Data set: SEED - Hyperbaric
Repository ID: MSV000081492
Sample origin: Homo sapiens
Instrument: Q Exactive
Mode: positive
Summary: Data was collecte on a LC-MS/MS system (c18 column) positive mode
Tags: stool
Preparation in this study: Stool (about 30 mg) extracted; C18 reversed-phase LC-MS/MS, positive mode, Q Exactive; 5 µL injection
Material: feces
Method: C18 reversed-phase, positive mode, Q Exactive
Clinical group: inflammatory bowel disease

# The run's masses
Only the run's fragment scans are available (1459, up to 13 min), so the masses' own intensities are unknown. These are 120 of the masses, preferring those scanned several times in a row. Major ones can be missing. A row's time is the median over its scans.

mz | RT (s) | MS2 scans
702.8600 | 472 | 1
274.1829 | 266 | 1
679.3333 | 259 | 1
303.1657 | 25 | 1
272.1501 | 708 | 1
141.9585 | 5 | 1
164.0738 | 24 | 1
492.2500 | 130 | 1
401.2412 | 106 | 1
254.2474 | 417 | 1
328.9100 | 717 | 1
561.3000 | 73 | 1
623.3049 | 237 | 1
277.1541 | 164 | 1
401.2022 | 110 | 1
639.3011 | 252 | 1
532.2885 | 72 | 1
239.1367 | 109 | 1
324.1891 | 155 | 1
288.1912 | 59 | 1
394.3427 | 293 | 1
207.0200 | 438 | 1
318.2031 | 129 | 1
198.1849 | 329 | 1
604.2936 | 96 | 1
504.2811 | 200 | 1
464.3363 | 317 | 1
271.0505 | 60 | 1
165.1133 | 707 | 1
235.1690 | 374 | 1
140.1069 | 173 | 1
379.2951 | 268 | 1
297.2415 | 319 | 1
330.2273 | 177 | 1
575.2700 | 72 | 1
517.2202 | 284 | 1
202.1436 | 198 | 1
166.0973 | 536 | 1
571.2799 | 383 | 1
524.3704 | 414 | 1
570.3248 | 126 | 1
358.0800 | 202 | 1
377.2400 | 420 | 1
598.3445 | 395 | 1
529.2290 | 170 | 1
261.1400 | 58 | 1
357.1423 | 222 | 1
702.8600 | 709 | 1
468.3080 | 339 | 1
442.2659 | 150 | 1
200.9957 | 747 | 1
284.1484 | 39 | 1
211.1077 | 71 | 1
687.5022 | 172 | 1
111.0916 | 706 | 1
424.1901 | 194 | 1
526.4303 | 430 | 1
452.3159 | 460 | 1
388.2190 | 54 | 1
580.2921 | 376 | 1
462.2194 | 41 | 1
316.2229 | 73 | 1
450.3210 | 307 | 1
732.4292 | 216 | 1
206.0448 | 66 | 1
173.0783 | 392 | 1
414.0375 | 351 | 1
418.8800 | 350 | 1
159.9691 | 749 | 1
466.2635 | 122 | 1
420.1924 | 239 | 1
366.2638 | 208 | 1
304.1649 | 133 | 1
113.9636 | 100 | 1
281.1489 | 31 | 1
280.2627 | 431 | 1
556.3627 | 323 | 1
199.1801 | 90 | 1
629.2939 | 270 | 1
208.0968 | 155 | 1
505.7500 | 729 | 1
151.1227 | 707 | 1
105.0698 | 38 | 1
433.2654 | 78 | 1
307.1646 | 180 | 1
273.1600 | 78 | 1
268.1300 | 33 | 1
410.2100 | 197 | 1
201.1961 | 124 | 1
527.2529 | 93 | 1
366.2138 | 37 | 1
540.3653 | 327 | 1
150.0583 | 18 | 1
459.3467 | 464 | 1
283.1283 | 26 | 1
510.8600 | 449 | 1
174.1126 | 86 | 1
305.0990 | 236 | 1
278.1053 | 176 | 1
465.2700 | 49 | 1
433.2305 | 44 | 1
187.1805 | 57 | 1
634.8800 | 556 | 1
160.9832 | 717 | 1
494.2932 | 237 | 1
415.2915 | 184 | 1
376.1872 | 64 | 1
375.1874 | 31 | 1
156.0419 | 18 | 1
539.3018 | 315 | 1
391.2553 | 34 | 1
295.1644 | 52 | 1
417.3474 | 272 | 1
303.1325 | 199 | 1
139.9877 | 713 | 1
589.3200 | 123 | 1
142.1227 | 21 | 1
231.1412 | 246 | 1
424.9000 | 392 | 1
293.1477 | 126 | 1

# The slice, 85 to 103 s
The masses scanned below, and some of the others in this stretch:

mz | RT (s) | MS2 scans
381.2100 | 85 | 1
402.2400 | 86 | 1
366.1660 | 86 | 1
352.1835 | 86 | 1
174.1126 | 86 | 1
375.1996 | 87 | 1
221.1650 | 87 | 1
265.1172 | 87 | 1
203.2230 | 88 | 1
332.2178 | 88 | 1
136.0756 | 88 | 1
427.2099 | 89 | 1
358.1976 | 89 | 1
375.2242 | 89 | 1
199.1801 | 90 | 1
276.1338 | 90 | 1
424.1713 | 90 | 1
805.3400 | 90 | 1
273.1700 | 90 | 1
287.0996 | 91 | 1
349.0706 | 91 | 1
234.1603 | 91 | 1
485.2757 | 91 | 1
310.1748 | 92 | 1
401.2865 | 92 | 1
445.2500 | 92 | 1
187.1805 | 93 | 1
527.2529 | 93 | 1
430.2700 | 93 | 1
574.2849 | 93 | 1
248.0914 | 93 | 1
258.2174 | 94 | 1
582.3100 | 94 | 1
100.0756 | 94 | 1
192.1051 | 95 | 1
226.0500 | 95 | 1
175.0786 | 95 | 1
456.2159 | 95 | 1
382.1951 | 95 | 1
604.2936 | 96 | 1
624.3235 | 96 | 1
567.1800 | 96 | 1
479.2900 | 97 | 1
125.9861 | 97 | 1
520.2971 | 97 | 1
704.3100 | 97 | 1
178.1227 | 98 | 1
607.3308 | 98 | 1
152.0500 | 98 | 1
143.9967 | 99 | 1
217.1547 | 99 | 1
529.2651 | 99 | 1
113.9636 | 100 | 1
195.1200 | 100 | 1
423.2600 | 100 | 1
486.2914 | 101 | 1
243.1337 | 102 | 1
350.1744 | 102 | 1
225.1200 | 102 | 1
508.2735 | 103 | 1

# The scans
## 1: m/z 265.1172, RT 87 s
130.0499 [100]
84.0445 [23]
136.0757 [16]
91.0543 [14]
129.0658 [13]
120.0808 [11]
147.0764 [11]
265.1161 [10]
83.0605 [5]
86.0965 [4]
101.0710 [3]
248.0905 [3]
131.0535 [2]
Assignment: Neutral formula C13H16N2O4 ([M+H]+); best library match Phenylacetylglutamine, SMILES NC(=O)CCC(NC(=O)Cc1ccccc1)C(=O)O. A positional isomer or stereoisomer could give the same spectrum.
Peak assignments: 83.0605: C4H7N2+ | 84.0445: C4H6NO+ | 91.0543: C7H7+ benzyl/tropylium | 101.0710: C4H9N2O+ | 129.0658: C5H9N2O2+ | 130.0499: C5H8NO3+ from *C(CCC(N)=O)C(=O)O | 136.0757: C8H10NO+ from *NC(=O)Cc1ccccc1 | 147.0764: C5H11N2O3+ from *NC(CCC(N)=O)C(=O)O | 265.1161: precursor

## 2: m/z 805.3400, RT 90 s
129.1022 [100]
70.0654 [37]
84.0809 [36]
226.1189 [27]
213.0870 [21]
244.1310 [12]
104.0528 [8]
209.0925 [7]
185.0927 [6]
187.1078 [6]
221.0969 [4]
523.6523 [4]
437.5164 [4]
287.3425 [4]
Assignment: Ion C32H53N8O14S+, likely [M+H]+ of C32H52N8O14S; structure open. Estimated probability 0.72.
Peak assignments: 70.0654: C4H8N+ | 84.0809: C5H10N+ | 104.0528: C4H10NS+ | 129.1022: C6H13N2O+ | 187.1078: C8H15N2O3+ | 221.0969: C16H13O+ | 226.1189: C10H16N3O3+ | 244.1310: C11H14N7+
Ranked candidates for C32H52N8O14S [M+H]+: CSCCC(NC(=O)C(CC(=O)O)NC(=O)C1CCCN1C(=O)C(CCC(=O)O)NC(=O)C(CCCCN)NC(=O)C(N)CC(=O)O)C(=O)NC(C)C(=O)O (in silico), p=7% | CSCCC(NC(=O)C(CC(=O)O)NC(=O)C1CCCN1C(=O)C(CCCCN)NC(=O)C(CC(=O)O)NC(=O)C(CO)NC(C)=O)C(=O)NC(C)C(=O)O, p=6% | something else, p=87%

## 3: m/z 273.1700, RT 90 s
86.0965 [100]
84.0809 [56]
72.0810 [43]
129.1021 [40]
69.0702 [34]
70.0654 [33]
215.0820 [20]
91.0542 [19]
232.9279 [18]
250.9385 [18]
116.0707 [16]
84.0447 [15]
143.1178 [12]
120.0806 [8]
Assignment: By mass alone: 143.1178 C7H15N2O+, 129.1021 C6H13N2O+, 120.0806 C8H10N+, 86.0965 C5H12N+, 84.0809 C5H10N+, 84.0447 C4H6NO+, 72.0810 C4H10N+, 70.0654 C4H8N+, 69.0702 C5H9+. Often a marker: 86.0965 (leucine or isoleucine immonium), 84.0809 (lysine or pipecolate immonium), 84.0447 (glutamate or glutamine fragment); isomers are possible. No formula scored well. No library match.

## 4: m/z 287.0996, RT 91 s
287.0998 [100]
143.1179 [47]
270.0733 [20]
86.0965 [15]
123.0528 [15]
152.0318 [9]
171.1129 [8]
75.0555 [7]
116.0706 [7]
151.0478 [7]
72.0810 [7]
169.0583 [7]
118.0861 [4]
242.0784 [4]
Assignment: Elutes with scan 1, and together they fit one molecule, C13H16N2O4, as [M+H]+ there and [M+Na]+ here. The ion is then C13H16N2NaO4+.
Peak assignments: 72.0810: C4H10N+ | 75.0555: C2H7N2O+ | 86.0965: C5H12N+ | 116.0706: C5H10NO2+ | 118.0861: C5H12NO2+ | 123.0528: C4H8N2NaO+ | 151.0478: C5H8N2NaO2+ | 152.0318: C5H7NNaO3+ | 169.0583: C5H10N2NaO3+ | 242.0784: C12H13NNaO3+ | 270.0733: C13H13NNaO4+ | 287.0998: precursor

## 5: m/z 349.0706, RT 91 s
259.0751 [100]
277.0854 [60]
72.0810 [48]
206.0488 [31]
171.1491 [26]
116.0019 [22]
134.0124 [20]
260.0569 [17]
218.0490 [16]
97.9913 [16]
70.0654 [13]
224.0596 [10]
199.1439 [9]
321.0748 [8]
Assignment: Probably not a sample metabolite as such: calcium adduct ion, CaC14H17N2O6+. Estimated probability 0.61.

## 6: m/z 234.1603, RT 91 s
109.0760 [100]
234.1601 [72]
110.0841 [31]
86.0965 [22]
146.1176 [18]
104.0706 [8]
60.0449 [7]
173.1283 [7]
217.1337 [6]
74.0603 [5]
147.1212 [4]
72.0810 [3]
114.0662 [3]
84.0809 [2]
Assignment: Candidate ion formulas, none certain: C13H20N3O+ 0.58. Top candidate: [M+H]+ of C13H19N3O. Assuming C13H20N3O+: assigned product ions: 217.1337 C13H17N2O+, 109.0760 C6H9N2+, 86.0965 C5H12N+, 74.0603 C3H8NO+, 60.0449 C2H6NO+. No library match.

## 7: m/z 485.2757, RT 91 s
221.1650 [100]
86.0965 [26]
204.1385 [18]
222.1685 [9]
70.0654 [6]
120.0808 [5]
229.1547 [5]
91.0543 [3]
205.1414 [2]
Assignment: By mass alone: 120.0808 C8H10N+, 86.0965 C5H12N+, 70.0654 C4H8N+. Often a marker: 86.0965 (leucine or isoleucine immonium); isomers are possible. Candidate ion formulas, none certain: C26H37N4O5+ 0.42. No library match.

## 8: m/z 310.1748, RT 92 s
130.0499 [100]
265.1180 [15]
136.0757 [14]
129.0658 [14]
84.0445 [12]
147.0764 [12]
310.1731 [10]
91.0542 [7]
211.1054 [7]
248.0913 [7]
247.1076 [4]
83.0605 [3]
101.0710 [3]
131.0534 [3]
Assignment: Ion formula probably C15H24N3O4+. Estimated probability 0.89. Likely class: Carboxylic acids and derivatives.
Peak assignments: 84.0445: C4H6NO+ | 91.0542: C7H7+ | 129.0658: C5H9N2O2+ | 130.0499: C5H8NO3+ | 136.0757: C8H10NO+ | 147.0764: C5H11N2O3+ | 265.1180: C13H17N2O4+ | 310.1731: precursor

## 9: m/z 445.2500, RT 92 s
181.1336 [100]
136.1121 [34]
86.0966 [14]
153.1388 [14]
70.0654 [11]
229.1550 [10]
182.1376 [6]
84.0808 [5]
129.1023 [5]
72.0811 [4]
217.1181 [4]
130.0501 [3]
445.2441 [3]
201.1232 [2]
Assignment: By mass alone: 153.1388 C9H17N2+, 136.1121 C9H14N+, 86.0966 C5H12N+, 84.0808 C5H10N+, 70.0654 C4H8N+. No formula scored well. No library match.

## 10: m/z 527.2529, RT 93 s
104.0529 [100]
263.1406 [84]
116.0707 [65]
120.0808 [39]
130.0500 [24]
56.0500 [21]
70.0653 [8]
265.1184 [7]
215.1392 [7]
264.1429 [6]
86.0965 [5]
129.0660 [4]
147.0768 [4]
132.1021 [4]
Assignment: By mass alone: 130.0500 C5H8NO3+, 120.0808 C8H10N+, 116.0707 C5H10NO2+, 86.0965 C5H12N+, 70.0653 C4H8N+, 56.0500 C3H6N+. Often a marker: 120.0808 (phenylalanine immonium); isomers are possible. No formula scored well. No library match.

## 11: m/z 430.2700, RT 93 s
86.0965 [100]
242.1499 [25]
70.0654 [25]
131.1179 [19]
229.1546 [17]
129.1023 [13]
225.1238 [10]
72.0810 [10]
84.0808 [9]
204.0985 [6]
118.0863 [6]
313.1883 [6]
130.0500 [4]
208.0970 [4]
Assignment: Candidate ion formulas, none certain: C24H36N3O4+ 0.71. Top candidate: [M+H]+ of C24H35N3O4. Assuming C24H36N3O4+: assigned product ions: 242.1499 C11H20N3O3+, 229.1546 C11H21N2O3+, 225.1238 C11H17N2O3+, 204.0985 C7H14N3O4+, 131.1179 C6H15N2O+, 130.0500 C5H8NO3+, 129.1023 C6H13N2O+, 118.0863 C5H12NO2+, 86.0965 C5H12N+, 84.0808 C5H10N+, 72.0810 C4H10N+, 70.0654 C4H8N+. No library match.

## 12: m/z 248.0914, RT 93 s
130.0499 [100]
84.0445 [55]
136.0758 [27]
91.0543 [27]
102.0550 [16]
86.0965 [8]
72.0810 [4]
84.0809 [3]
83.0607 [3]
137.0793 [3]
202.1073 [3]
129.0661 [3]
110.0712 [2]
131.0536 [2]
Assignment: [M+H-H2O]+ of C13H15NO5; a weak lead is N-Phenylacetylglutamic acid, O=C(O)CCC(NC(=O)Cc1ccccc1)C(=O)O or something close to it. Estimated probability 0.62.
Peak assignments: 84.0445: C4H6NO+ | 91.0543: C7H7+ | 102.0550: C4H8NO2+ | 130.0499: C5H8NO3+ | 136.0758: C8H10NO+
Ranked candidates for C13H15NO5 [M+H-H2O]+: N-Phenylacetylglutamic acid, O=C(O)CCC(NC(=O)Cc1ccccc1)C(=O)O, p=44% | something else, p=56%

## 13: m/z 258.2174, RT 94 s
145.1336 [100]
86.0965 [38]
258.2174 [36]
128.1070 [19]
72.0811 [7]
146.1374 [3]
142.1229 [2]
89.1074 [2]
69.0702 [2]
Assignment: Ion C13H28N3O2+, likely [M+H]+ of C13H27N3O2; structure open. Estimated probability 0.96.
Peak assignments: 72.0811: C4H10N+ | 86.0965: C5H12N+ | 128.1070: C7H14NO+ | 145.1336: C7H17N2O+ | 258.2174: precursor
Ranked candidates for C13H27N3O2 [M+H]+: CCC(C)C(N)C(=O)NCCCCCNC(C)=O (in silico), p=19% | CC(=O)NCCCCCNC(=O)C(N)CC(C)C (in silico), p=3% | something else, p=78%

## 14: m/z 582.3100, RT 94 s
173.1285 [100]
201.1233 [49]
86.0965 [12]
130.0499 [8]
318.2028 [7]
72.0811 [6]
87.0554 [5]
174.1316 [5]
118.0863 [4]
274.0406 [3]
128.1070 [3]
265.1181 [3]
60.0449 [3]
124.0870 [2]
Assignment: By mass alone: 173.1285 C8H17N2O2+, 130.0499 C5H8NO3+, 86.0965 C5H12N+, 72.0811 C4H10N+. No formula scored well. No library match.

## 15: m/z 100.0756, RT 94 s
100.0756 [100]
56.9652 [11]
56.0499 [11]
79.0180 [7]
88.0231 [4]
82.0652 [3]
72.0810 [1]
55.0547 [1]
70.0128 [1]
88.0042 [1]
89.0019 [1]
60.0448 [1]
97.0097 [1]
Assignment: Ion formula probably C5H10NO+. Possibly formed in the source.

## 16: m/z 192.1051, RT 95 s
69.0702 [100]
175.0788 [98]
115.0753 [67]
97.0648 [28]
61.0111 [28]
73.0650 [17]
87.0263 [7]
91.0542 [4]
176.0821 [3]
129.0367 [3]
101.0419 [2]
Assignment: Composition C8H18NO2S+; not identified further. Estimated probability 1.00.
Peak assignments: 61.0111: C2H5S+ | 69.0702: C5H9+ | 73.0650: C4H9O+ | 87.0263: C4H7S+ | 97.0648: C6H9O+ | 115.0753: C6H11O2+ | 175.0788: C8H15O2S+

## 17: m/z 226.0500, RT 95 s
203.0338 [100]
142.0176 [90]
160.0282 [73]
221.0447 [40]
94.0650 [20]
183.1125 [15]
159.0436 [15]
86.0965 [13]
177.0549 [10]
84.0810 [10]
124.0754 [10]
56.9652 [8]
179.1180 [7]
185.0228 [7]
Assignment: Probably not a sample metabolite as such: calcium adduct ion, CaC7H12N3O3+. Estimated probability 0.60.

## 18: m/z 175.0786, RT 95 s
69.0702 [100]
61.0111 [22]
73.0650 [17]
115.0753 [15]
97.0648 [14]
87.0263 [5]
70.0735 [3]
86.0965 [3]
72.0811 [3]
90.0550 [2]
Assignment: Composition C8H15O2S+; not identified further. Estimated probability 0.94.
Peak assignments: 61.0111: C2H5S+ | 69.0702: C5H9+ | 73.0650: C4H9O+ | 87.0263: C4H7S+ | 97.0648: C6H9O+ | 115.0753: C6H11O2+

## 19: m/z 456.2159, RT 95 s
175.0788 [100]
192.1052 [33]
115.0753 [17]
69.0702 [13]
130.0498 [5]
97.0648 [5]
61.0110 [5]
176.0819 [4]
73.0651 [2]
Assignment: Candidate ion formulas, none certain: C21H34N3O6S+ 0.71. Top candidate: [M+H]+ of C21H33N3O6S. Assuming C21H34N3O6S+: assigned ions: 192.1052 C8H18NO2S+, 175.0788 C8H15O2S+, 130.0498 C5H8NO3+, 115.0753 C6H11O2+, 97.0648 C6H9O+, 69.0702 C5H9+, 61.0110 C2H5S+. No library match.

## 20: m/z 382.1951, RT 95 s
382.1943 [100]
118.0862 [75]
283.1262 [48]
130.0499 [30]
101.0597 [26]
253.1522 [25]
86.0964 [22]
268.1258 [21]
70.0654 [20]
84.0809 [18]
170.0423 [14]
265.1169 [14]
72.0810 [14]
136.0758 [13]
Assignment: Ion C16H29N3NaO6+, likely [M+Na]+ of C16H29N3O6; structure open. Another ion of the same compound would help confirm this. Estimated probability 0.86.
Peak assignments: 70.0654: C4H8N+ | 72.0810: C4H10N+ | 84.0809: C5H10N+ | 86.0964: C5H12N+ | 101.0597: C5H9O2+ | 118.0862: C5H12NO2+ | 130.0499: C5H8NO3+ | 136.0758: C8H10NO+ | 170.0423: C5H9NNaO4+ | 253.1522: C11H22N2NaO3+ | 265.1169: C11H18N2NaO4+ | 268.1258: C10H19N3NaO4+ | 283.1262: C11H20N2NaO5+ | 382.1943: precursor

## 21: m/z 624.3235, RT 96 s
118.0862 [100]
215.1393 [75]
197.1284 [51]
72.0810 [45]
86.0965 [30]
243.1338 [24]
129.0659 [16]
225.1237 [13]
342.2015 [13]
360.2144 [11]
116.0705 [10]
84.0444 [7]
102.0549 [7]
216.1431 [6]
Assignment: By mass alone: 129.0659 C5H9N2O2+, 118.0862 C5H12NO2+, 116.0705 C5H10NO2+, 102.0549 C4H8NO2+, 86.0965 C5H12N+, 84.0444 C4H6NO+, 72.0810 C4H10N+. Often a marker: 86.0965 (leucine or isoleucine immonium); isomers are possible. Candidate ion formulas, none certain: C29H46N5O10+ 0.32. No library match.

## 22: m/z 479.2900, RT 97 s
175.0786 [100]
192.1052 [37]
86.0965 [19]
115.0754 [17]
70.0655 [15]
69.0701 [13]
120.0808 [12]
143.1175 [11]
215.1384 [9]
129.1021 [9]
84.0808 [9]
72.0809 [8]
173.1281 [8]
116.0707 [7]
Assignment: By mass alone: 129.1021 C6H13N2O+, 120.0808 C8H10N+, 116.0707 C5H10NO2+, 115.0754 C6H11O2+, 86.0965 C5H12N+, 84.0808 C5H10N+, 72.0809 C4H10N+, 70.0655 C4H8N+, 69.0701 C5H9+. Often a marker: 86.0965 (leucine or isoleucine immonium); isomers are possible. No formula scored well. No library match.

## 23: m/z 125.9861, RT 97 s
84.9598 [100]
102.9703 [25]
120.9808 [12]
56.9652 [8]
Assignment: Probably not a sample metabolite as such: calcium adduct ion, CaC3H4NO2+. Estimated probability 0.65.

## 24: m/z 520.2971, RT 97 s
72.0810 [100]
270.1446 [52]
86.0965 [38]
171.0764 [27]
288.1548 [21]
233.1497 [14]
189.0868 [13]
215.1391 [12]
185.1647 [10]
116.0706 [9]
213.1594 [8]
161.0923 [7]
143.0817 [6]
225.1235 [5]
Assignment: [M+H]+ of C22H41N5O9; a weak lead is Seryl-Threonyl-Valyl-Leucyl-Threonine, CC(C)CC(NC(=O)C(NC(=O)C(NC(=O)C(N)CO)C(C)O)C(C)C)C(=O)NC(C(=O)O)C(C)O or something close to it. Estimated probability 0.52. Likely class: Carboxylic acids and derivatives.
Peak assignments: 72.0810: C4H10N+ | 86.0965: C5H12N+ | 116.0706: C5H10NO2+ | 143.0817: C6H11N2O2+ | 161.0923: C6H13N2O3+ | 171.0764: C7H11N2O3+ | 185.1647: C10H21N2O+ | 189.0868: C7H13N2O4+ | 213.1594: C11H21N2O2+ | 215.1391: C10H19N2O3+ | 225.1235: C11H17N2O3+ | 233.1497: C10H21N2O4+ | 270.1446: C12H20N3O4+ | 288.1548: C12H22N3O5+

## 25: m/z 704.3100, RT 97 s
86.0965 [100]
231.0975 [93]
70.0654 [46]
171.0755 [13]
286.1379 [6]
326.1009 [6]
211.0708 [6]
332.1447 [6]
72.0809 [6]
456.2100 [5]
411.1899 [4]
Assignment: By mass alone: 86.0965 C5H12N+, 72.0809 C4H10N+, 70.0654 C4H8N+. Often a marker: 86.0965 (leucine or isoleucine immonium), 70.0654 (proline immonium); isomers are possible. No formula scored well. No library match.

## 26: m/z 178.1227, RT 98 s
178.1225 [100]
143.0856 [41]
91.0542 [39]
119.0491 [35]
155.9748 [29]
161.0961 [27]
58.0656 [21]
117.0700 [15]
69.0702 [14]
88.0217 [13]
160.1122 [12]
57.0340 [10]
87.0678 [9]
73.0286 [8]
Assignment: Ion C11H16NO+, likely [M+H]+ of C11H15NO; structure open. Estimated probability 0.82.
Peak assignments: 57.0340: C3H5O+ | 58.0656: C3H8N+ | 69.0702: C5H9+ | 91.0542: C7H7+ | 117.0700: C9H9+ | 119.0491: C8H7O+ | 143.0856: C11H11+ | 160.1122: C11H14N+ | 161.0961: C11H13O+ | 178.1225: precursor
Ranked candidates for C11H15NO [M+H]+: 2-amino-1-phenylpentan-3-one, CCC(=O)C(N)Cc1ccccc1, p=45% | something else, p=55%

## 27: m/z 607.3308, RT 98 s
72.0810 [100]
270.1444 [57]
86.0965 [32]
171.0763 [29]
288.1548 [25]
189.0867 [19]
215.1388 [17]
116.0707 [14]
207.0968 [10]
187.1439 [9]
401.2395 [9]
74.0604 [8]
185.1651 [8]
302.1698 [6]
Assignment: Ion C25H47N6O11+, likely [M+H]+ of C25H46N6O11; structure open. Estimated probability 0.91.
Peak assignments: 72.0810: C4H10N+ | 74.0604: C3H8NO+ | 86.0965: C5H12N+ | 116.0707: C5H10NO2+ | 171.0763: C7H11N2O3+ | 185.1651: C10H21N2O+ | 187.1439: C9H19N2O2+ | 189.0867: C7H13N2O4+ | 207.0968: C7H15N2O5+ | 215.1388: C10H19N2O3+ | 270.1444: C12H20N3O4+ | 288.1548: C12H22N3O5+

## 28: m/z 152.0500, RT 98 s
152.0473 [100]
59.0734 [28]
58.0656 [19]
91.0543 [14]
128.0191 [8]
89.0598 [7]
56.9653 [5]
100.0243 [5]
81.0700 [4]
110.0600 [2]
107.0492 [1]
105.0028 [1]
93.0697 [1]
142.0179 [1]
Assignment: By mass alone: 89.0598 C4H9O2+, 58.0656 C3H8N+. Often a marker: 89.0598 (polyethylene glycol unit); isomers are possible. No formula scored well. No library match.

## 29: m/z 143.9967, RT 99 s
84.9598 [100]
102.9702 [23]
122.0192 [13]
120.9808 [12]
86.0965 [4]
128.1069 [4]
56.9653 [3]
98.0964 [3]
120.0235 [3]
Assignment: Likely inorganic or metal-containing ion. Estimated probability 0.80.

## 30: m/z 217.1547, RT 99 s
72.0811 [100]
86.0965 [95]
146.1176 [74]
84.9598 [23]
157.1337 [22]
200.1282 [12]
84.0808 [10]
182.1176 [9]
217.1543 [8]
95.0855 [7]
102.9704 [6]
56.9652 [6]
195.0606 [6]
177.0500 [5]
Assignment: Ion C10H21N2O3+, likely [M+H]+ of C10H20N2O3; structure open. Estimated probability 0.96. Likely class: Carboxylic acids and derivatives.
Peak assignments: 72.0811: C4H10N+ | 84.0808: C5H10N+ | 86.0965: C5H12N+ | 95.0855: C7H11+ | 146.1176: C7H16NO2+ | 157.1337: C8H17N2O+ | 182.1176: C10H16NO2+ | 200.1282: C10H18NO3+ | 217.1543: precursor
Ranked candidates for C10H20N2O3 [M+H]+: Valylvaline, CC(C)C(N)C(=O)NC(C(=O)O)C(C)C, p=17% | something else, p=83%

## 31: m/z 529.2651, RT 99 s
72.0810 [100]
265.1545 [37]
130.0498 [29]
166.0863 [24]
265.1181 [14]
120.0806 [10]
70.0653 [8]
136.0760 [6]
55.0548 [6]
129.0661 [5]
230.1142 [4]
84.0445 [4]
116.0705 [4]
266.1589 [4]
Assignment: By mass alone: 136.0760 C8H10NO+, 130.0498 C5H8NO3+, 129.0661 C5H9N2O2+, 120.0806 C8H10N+, 72.0810 C4H10N+, 70.0653 C4H8N+, 55.0548 C4H7+. Candidate ion formulas, none certain: C27H37N4O7+ 0.26. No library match.

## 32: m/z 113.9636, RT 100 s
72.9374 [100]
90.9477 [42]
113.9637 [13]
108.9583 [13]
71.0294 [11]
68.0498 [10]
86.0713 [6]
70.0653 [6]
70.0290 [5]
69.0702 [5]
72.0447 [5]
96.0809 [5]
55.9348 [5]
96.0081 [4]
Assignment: Probably not a sample metabolite as such: iron adduct ion, FeC2H4NO+. Estimated probability 0.97.

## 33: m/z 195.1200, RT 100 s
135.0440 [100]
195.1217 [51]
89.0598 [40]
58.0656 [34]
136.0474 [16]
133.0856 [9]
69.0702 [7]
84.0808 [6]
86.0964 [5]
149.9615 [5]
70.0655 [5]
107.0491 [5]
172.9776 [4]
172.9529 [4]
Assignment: Ion C11H16NO2+, likely [M+H]+ of C11H15NO2; structure open. The selected precursor is its M+1 isotope peak. Estimated probability 0.71.

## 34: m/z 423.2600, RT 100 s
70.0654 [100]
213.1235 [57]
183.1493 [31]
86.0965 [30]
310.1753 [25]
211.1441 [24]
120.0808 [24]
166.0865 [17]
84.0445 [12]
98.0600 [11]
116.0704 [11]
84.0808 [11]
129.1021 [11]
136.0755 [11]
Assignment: Ion C21H35N4O5+, likely [M+H]+ of C21H34N4O5; structure open. Estimated probability 0.97. Likely class: Polypeptides.
Peak assignments: 70.0654: C4H8N+ | 84.0445: C4H6NO+ | 84.0808: C5H10N+ | 86.0965: C5H12N+ | 98.0600: C5H8NO+ | 116.0704: C5H10NO2+ | 120.0808: C8H10N+ | 129.1021: C6H13N2O+ | 136.0755: C8H10NO+ | 166.0865: C9H12NO2+ | 183.1493: C10H19N2O+ | 211.1441: C11H19N2O2+ | 213.1235: C10H17N2O3+ | 310.1753: C15H24N3O4+
Ranked candidates for C21H34N4O5 [M+H]+: CC(C)CC(N)C(=O)N1CCCC1C(=O)N1CCCC1C(=O)N1CCCC1C(=O)O (in silico), p=12% | CCC(C)C(N)C(=O)N1CCCC1C(=O)N1CCCC1C(=O)N1CCCC1C(=O)O (in silico), p=9% | something else, p=79%

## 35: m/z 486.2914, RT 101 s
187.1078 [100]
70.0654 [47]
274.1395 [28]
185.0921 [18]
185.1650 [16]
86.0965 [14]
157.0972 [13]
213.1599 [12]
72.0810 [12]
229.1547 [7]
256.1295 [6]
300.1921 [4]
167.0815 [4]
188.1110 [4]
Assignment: Ion C22H40N5O7+, likely [M+H]+ of C22H39N5O7; structure open. Estimated probability 1.00. Likely class: Polypeptides.
Peak assignments: 70.0654: C4H8N+ | 72.0810: C4H10N+ | 86.0965: C5H12N+ | 157.0972: C7H13N2O2+ | 185.0921: C8H13N2O3+ | 185.1650: C10H21N2O+ | 187.1078: C8H15N2O3+ | 213.1599: C11H21N2O2+ | 229.1547: C11H21N2O3+ | 256.1295: C11H18N3O4+ | 274.1395: C11H20N3O5+
Ranked candidates for C22H39N5O7 [M+H]+: CC(C)CC(NC(=O)C(N)C(C)C)C(=O)NC(CO)C(=O)N1CCCC1C(=O)NC(C)C(=O)O, p=11% | CCC(C)C(NC(=O)C(N)C(C)C)C(=O)NC(CO)C(=O)N1CCCC1C(=O)NC(C)C(=O)O (in silico), p=3% | something else, p=86%

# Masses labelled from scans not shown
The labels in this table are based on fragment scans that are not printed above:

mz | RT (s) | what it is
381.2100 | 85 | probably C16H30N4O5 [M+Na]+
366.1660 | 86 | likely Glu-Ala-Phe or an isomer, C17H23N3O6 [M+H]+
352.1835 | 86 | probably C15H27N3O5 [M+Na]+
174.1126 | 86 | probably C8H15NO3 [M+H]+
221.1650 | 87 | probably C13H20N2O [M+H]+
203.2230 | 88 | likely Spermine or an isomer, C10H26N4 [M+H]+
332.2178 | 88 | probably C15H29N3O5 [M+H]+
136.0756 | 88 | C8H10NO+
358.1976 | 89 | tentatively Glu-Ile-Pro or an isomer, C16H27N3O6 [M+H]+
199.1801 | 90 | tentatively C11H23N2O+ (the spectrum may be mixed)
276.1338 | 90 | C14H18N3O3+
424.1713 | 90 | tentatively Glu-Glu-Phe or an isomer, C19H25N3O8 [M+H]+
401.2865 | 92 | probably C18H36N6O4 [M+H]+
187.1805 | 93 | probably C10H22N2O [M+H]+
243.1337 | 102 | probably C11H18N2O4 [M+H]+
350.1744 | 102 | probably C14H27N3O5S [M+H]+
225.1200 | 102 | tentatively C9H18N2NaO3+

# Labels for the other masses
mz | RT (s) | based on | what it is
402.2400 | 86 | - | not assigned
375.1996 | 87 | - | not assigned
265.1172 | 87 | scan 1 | putatively Phenylacetylglutamine, C13H16N2O4 [M+H]+
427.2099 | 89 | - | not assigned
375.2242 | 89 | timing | probably [M+NH4]+ of the molecule that gives 358.1976 (tentatively Glu-Ile-Pro or an isomer)
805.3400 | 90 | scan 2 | probably C32H52N8O14S [M+H]+
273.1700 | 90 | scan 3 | not assigned
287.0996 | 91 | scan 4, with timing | probably [M+Na]+ of the molecule that gives 265.1172 (putatively Phenylacetylglutamine)
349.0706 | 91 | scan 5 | probably a calcium adduct ion
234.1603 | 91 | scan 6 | not assigned
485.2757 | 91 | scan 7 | not assigned
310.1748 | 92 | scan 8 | tentatively C15H24N3O4+
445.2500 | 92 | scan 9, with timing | probably [M+2Na-H]+ of the molecule that gives 401.2865 (C18H36N6O4)
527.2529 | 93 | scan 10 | not assigned
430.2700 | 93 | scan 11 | not assigned
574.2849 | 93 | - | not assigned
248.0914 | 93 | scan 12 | tentatively N-Phenylacetylglutamic acid or an isomer, C13H15NO5 [M+H-H2O]+
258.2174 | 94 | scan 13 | probably C13H27N3O2 [M+H]+
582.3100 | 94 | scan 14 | not assigned
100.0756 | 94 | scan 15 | tentatively C5H10NO+
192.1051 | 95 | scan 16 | C8H18NO2S+
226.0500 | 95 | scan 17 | probably a calcium adduct ion
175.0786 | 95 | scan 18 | C8H15O2S+
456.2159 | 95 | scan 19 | not assigned
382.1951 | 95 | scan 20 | probably C16H29N3O6 [M+Na]+
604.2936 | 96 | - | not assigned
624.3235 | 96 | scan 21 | not assigned
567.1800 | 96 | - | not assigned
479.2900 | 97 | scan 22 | not assigned
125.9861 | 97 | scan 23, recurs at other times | probably a calcium adduct ion (perhaps background, or a peak's tail)
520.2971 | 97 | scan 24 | tentatively Seryl-Threonyl-Valyl-Leucyl-Threonine or an isomer, C22H41N5O9 [M+H]+
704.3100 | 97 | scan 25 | not assigned
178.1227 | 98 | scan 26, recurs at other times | probably C11H15NO [M+H]+ (perhaps background, or a peak's tail)
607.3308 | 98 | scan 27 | probably C25H46N6O11 [M+H]+
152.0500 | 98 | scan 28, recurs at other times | not assigned (perhaps background, or a peak's tail)
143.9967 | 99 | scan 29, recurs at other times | probably an inorganic or metal-containing ion (perhaps background, or a peak's tail)
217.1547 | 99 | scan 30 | probably C10H20N2O3 [M+H]+
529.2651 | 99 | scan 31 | not assigned
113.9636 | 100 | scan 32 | probably an iron adduct ion
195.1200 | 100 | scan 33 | perhaps an isotope peak of C11H16NO2+
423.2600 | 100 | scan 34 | probably C21H34N4O5 [M+H]+
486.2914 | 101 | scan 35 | probably C22H39N5O7 [M+H]+
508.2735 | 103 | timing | probably [M+Na]+ of the molecule that gives 486.2914 (C22H39N5O7)

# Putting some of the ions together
- At 87 s, 2 masses probably come from one molecule, putatively Phenylacetylglutamine (C13H16N2O4): 265.1172 [M+H]+ and 287.0996 [M+Na]+.
- At 89 s, 2 masses probably come from one molecule, tentatively Glu-Ile-Pro or an isomer (C16H27N3O6): 358.1976 [M+H]+ and 375.2242 [M+NH4]+.
- At 92 s, 2 masses probably come from one molecule, C18H36N6O4: 401.2865 [M+H]+ and 445.2500 [M+2Na-H]+.
- At 101 s, 2 masses probably come from one molecule, C22H39N5O7: 486.2914 [M+H]+ and 508.2735 [M+Na]+.